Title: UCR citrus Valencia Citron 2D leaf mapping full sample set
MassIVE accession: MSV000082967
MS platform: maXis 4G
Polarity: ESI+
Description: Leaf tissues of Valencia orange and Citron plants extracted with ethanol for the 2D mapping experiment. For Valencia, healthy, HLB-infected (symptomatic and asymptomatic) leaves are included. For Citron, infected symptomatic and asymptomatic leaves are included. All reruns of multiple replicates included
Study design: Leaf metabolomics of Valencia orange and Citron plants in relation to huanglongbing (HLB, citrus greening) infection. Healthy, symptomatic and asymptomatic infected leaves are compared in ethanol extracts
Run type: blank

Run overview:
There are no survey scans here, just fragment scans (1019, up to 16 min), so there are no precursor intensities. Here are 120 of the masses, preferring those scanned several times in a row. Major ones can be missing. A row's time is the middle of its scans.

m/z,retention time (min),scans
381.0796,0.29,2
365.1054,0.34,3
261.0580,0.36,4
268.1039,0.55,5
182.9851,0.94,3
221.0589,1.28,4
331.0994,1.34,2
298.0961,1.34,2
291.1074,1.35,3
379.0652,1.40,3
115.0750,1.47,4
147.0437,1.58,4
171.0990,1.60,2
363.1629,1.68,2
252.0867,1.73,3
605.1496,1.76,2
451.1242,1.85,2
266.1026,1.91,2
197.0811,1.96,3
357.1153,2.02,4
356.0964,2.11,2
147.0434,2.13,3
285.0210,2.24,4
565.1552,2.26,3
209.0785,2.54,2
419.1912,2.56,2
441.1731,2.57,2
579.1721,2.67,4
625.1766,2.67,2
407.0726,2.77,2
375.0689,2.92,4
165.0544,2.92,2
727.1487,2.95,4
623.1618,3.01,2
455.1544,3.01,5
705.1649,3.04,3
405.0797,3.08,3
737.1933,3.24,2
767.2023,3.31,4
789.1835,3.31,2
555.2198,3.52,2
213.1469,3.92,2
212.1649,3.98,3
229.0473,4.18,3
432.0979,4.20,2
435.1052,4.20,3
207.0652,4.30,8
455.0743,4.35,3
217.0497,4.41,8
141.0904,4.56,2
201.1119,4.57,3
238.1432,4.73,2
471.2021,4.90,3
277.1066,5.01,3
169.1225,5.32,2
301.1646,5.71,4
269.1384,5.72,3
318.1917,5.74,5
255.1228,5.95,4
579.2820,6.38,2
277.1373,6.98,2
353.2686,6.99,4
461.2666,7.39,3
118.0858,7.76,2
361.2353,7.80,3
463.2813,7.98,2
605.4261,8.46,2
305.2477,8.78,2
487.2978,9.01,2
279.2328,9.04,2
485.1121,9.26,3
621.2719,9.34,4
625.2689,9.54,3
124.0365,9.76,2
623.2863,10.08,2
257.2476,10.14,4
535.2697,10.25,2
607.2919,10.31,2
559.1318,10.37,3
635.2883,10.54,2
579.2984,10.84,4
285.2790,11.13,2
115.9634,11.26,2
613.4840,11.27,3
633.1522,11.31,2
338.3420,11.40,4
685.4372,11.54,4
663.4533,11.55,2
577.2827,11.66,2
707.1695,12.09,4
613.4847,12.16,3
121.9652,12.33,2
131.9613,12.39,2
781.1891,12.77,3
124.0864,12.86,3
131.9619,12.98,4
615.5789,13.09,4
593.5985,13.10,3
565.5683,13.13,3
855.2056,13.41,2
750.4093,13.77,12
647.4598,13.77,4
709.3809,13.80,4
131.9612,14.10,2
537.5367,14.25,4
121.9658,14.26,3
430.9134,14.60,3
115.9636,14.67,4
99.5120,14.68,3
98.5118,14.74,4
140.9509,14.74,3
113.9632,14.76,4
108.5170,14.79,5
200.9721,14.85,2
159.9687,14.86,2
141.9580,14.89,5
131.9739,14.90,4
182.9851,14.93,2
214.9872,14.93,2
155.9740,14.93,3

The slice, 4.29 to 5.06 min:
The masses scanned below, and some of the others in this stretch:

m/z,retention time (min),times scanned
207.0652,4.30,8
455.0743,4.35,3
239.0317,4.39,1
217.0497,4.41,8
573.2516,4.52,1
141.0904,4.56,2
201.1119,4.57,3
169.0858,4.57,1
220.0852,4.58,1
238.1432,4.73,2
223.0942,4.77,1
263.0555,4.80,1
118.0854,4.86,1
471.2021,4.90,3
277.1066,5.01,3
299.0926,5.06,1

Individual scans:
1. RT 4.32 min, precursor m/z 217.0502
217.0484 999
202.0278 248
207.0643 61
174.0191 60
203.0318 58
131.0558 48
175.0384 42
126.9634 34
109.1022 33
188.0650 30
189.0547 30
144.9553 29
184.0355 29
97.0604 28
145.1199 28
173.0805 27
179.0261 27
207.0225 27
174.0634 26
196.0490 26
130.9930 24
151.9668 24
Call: The ion is C12H9O4+. A better scan would help confirm this.

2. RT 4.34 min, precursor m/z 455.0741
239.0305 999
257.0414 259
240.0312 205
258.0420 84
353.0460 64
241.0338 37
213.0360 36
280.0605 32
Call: The ion is C24H16NaO8+.
Peak assignments:
- m/z 239.0305 C12H8NaO4+
- m/z 257.0414 C12H10NaO5+

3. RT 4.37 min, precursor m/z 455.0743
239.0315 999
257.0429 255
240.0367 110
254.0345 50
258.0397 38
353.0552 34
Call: The ion is C24H16NaO8+. Class: Coumarins and derivatives.

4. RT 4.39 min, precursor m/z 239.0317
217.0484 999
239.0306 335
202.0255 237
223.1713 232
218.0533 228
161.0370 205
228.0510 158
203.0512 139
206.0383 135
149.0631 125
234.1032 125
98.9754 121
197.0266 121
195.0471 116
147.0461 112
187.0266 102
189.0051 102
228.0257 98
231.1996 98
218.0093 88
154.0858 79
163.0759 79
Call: The ion is C12H8NaO4+. Another ion of the same compound would help confirm this. Much of the strong signal is not assigned to this ion.

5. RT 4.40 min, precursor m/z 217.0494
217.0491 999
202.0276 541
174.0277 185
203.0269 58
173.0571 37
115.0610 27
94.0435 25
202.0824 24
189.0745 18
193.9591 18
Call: The ion is C12H9O4+. A better scan would help confirm this.

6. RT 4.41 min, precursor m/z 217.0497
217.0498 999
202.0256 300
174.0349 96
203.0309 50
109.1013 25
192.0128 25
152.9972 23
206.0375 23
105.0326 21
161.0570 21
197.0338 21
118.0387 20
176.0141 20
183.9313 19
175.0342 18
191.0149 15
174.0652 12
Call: [M+H]+ of C12H8O4; a weak lead is Isobergaptene, COc1cc2occc2c2oc(=O)ccc12 or something close to it. A better scan would help confirm this.
Peak assignments:
- m/z 105.0326 C7H5O+
- m/z 217.0498 C12H9O4+ precursor

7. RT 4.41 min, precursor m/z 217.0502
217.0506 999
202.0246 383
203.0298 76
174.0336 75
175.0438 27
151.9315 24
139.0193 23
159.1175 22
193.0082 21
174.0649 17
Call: [M+H]+ of C12H8O4; a weak lead is Isobergaptene, COc1cc2occc2c2oc(=O)ccc12 or something close to it. Class: Coumarins and derivatives. A better scan would help confirm this.

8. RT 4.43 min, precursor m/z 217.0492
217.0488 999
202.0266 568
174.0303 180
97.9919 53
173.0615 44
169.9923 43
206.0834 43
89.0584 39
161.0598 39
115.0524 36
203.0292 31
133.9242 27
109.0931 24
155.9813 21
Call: [M+H]+ of C12H8O4; a weak lead is Isobergaptene, COc1cc2occc2c2oc(=O)ccc12 or something close to it. A better scan would help confirm this.
Peak assignments:
- m/z 161.0598 C10H9O2+ (loss of C2O2)
- m/z 217.0488 C12H9O4+ precursor

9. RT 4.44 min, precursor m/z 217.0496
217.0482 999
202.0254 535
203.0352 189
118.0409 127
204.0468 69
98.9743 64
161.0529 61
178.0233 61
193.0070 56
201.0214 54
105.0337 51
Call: C12H9O4+; most likely C12H8O4 as [M+H]+. No structure assigned.
Possible structures for C12H8O4 [M+H]+ (probability):
- 0.17 4-methoxyfuro[2,3-g]isochromen-5-one, COc1c2ccoc2cc2ccoc(=O)c12
- 0.14 6-methoxyfuro[2,3-c]chromen-4-one, COc1cccc2c1oc(=O)c1occc12
- 0.13 4-methoxyfuro[3,2-g]chromen-5-one, COc1c2ccoc2cc2occc(=O)c12
- 0.09 4-methoxyfuro[2,3-f]chromen-7-one, COc1cc2oc(=O)ccc2c2occc12
- 0.06 4-methoxyfuro[2,3-g]chromen-6-one, COc1c2ccoc2cc2ccc(=O)oc12
- 0.41 none of these
Peak assignments:
- m/z 105.0337 C7H5O+
- m/z 217.0482 C12H9O4+ precursor

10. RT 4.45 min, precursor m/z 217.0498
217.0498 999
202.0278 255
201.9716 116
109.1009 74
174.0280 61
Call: Best ion formula, uncertain: C12H9O4+.

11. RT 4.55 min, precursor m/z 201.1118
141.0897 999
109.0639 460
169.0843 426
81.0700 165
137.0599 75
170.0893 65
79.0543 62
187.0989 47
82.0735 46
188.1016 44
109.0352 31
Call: C10H17O4+; most likely C10H16O4 as [M+H]+. No structure assigned.
Possible structures for C10H16O4 [M+H]+ (probability):
- 0.21 dimethyl cyclohexanedicarboxylate, COC(=O)C1CCC(C(=O)OC)CC1
- 0.08 dimethyl cyclohexane-1,1-dicarboxylate, COC(=O)C1(C(=O)OC)CCCCC1
- 0.04 dimethyl (1R,2R)-cyclohexane-1,2-dicarboxylate, COC(=O)C1CCCCC1C(=O)OC
- 0.04 dimethyl 3-methylcyclopentane-1,1-dicarboxylate, COC(=O)C1(C(=O)OC)CCC(C)C1
- 0.63 none of these
Peak assignments:
- m/z 79.0543 C6H7+
- m/z 81.0700 C6H9+
- m/z 109.0639 C7H9O+ (loss of C3H8O3)
- m/z 137.0599 C8H9O2+
- m/z 141.0897 C8H13O2+ (loss of C2H4O2)
- m/z 169.0843 C9H13O3+ (loss of CH4O)

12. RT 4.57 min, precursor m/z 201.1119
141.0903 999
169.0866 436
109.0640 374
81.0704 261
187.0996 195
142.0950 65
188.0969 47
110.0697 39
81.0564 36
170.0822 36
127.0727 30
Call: C10H17O4+; most likely C10H16O4 as [M+H]+. No structure assigned.
Possible structures for C10H16O4 [M+H]+ (probability):
- 0.21 dimethyl cyclohexanedicarboxylate, COC(=O)C1CCC(C(=O)OC)CC1
- 0.08 dimethyl cyclohexane-1,1-dicarboxylate, COC(=O)C1(C(=O)OC)CCCCC1
- 0.04 dimethyl (1R,2R)-cyclohexane-1,2-dicarboxylate, COC(=O)C1CCCCC1C(=O)OC
- 0.04 dimethyl 3-methylcyclopentane-1,1-dicarboxylate, COC(=O)C1(C(=O)OC)CCC(C)C1
- 0.63 none of these
Peak assignments:
- m/z 81.0704 C6H9+
- m/z 109.0640 C7H9O+ (loss of C3H8O3)
- m/z 141.0903 C8H13O2+ (loss of C2H4O2)
- m/z 169.0866 C9H13O3+ (loss of CH4O)

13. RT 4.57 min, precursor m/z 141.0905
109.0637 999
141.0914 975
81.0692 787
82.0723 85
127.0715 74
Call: The ion is C8H13O2+. A better scan would help confirm this.
Peak assignments:
- m/z 81.0692 C6H9+ (loss of C2H4O2)
- m/z 109.0637 C7H9O+ (loss of CH4O)
- m/z 141.0914 C8H13O2+ precursor

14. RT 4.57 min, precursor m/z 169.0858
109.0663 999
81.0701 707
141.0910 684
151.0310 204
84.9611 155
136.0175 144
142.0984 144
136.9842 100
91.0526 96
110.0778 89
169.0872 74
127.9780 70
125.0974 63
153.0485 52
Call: The ion is C9H13O3+. A better scan would help confirm this. Much of the strong signal is not assigned to this ion.

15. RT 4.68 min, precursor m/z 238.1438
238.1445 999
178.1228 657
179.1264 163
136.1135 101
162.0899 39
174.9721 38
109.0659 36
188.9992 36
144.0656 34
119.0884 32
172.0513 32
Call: C13H20NO3+; most likely C13H19NO3 as [M+H]+. No structure assigned. A better scan would help confirm this.
Peak assignments:
- m/z 144.0656 C6H10NO3+ (loss of C7H10)
- m/z 162.0899 C10H12NO+ (loss of C3H8O2)
- m/z 178.1228 C11H16NO+ (loss of C2H4O2)
- m/z 238.1445 C13H20NO3+ precursor

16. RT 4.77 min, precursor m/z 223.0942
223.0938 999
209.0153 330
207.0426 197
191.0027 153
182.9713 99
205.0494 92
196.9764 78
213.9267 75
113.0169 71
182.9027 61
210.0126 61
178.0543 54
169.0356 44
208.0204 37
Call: Likely siloxane background ion. A better scan would help confirm this.

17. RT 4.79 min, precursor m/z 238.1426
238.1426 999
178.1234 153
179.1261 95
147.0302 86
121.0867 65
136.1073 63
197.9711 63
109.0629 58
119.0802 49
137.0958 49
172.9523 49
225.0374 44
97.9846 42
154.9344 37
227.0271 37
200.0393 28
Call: The ion is C13H20NO3+. A better scan would help confirm this.

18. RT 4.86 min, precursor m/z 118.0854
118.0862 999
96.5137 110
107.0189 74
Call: The ion is C5H12NO2+. A better scan would help confirm this.

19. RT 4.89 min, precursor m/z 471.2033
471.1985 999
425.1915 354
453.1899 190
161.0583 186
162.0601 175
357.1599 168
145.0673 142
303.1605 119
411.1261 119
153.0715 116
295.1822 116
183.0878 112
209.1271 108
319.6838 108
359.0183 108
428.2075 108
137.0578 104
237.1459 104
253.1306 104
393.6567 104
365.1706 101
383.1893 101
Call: Best ion formula, uncertain: C26H31O8+. A better scan would help confirm this.

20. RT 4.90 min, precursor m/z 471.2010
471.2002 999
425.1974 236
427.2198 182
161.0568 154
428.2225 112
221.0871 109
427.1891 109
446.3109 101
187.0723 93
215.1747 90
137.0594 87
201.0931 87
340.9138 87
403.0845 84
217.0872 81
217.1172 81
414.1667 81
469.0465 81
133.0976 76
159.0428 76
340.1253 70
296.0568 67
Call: The ion is C26H31O8+. A better scan would help confirm this.

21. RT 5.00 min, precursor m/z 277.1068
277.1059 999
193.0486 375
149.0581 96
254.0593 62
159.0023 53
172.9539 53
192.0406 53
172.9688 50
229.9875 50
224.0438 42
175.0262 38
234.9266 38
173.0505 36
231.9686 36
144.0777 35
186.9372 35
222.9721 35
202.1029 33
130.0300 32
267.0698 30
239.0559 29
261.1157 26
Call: C15H17O5+; most likely C15H16O5 as [M+H]+. No structure assigned.
Peak assignments:
- m/z 149.0581 C9H9O2+
- m/z 193.0486 C10H9O4+ (loss of C5H8O)
- m/z 277.1059 C15H17O5+ precursor

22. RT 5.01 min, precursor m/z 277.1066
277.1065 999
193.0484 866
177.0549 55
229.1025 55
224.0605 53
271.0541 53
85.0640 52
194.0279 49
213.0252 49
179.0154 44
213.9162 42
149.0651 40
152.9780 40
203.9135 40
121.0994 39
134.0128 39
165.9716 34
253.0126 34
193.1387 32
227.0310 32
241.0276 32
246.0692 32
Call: C15H17O5+; most likely C15H16O5 as [M+H]+. No structure assigned.
Peak assignments:
- m/z 85.0640 C5H9O+
- m/z 121.0994 C9H13+
- m/z 177.0549 C10H9O3+
- m/z 193.0484 C10H9O4+ (loss of C5H8O)
- m/z 277.1065 C15H17O5+ precursor

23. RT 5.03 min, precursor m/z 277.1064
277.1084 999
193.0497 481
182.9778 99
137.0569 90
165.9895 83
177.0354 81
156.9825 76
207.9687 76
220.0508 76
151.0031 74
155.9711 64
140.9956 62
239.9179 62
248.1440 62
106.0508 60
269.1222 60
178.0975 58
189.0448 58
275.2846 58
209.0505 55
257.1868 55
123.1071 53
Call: Best ion formula, uncertain: C15H17O5+.

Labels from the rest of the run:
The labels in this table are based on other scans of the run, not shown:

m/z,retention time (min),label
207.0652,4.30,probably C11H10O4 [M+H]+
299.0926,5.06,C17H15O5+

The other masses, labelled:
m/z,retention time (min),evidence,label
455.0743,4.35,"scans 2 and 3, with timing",probably [2M+Na]+ of the molecule that gives 217.0497 (tentatively Isobergaptene or an isomer)
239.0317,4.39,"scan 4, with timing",probably [M+Na]+ of the molecule that gives 217.0497 (tentatively Isobergaptene or an isomer)
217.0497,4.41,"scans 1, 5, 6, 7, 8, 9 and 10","tentatively Isobergaptene or an isomer, C12H8O4 [M+H]+"
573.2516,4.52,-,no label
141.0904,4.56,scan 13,probably C8H13O2+
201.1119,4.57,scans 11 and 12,probably C10H16O4 [M+H]+
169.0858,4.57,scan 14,probably C9H13O3+ (the spectrum may be mixed)
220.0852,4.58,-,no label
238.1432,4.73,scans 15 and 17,probably C13H19NO3 [M+H]+
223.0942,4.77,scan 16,probably a siloxane background ion
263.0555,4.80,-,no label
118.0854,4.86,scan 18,probably C5H12NO2+
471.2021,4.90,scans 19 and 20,tentatively C26H31O8+
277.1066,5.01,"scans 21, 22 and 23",probably C15H16O5 [M+H]+

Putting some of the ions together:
- At 4.41 min, 3 masses probably come from one molecule, tentatively Isobergaptene or an isomer (C12H8O4): 217.0497 [M+H]+, 239.0317 [M+Na]+ and 455.0743 [2M+Na]+.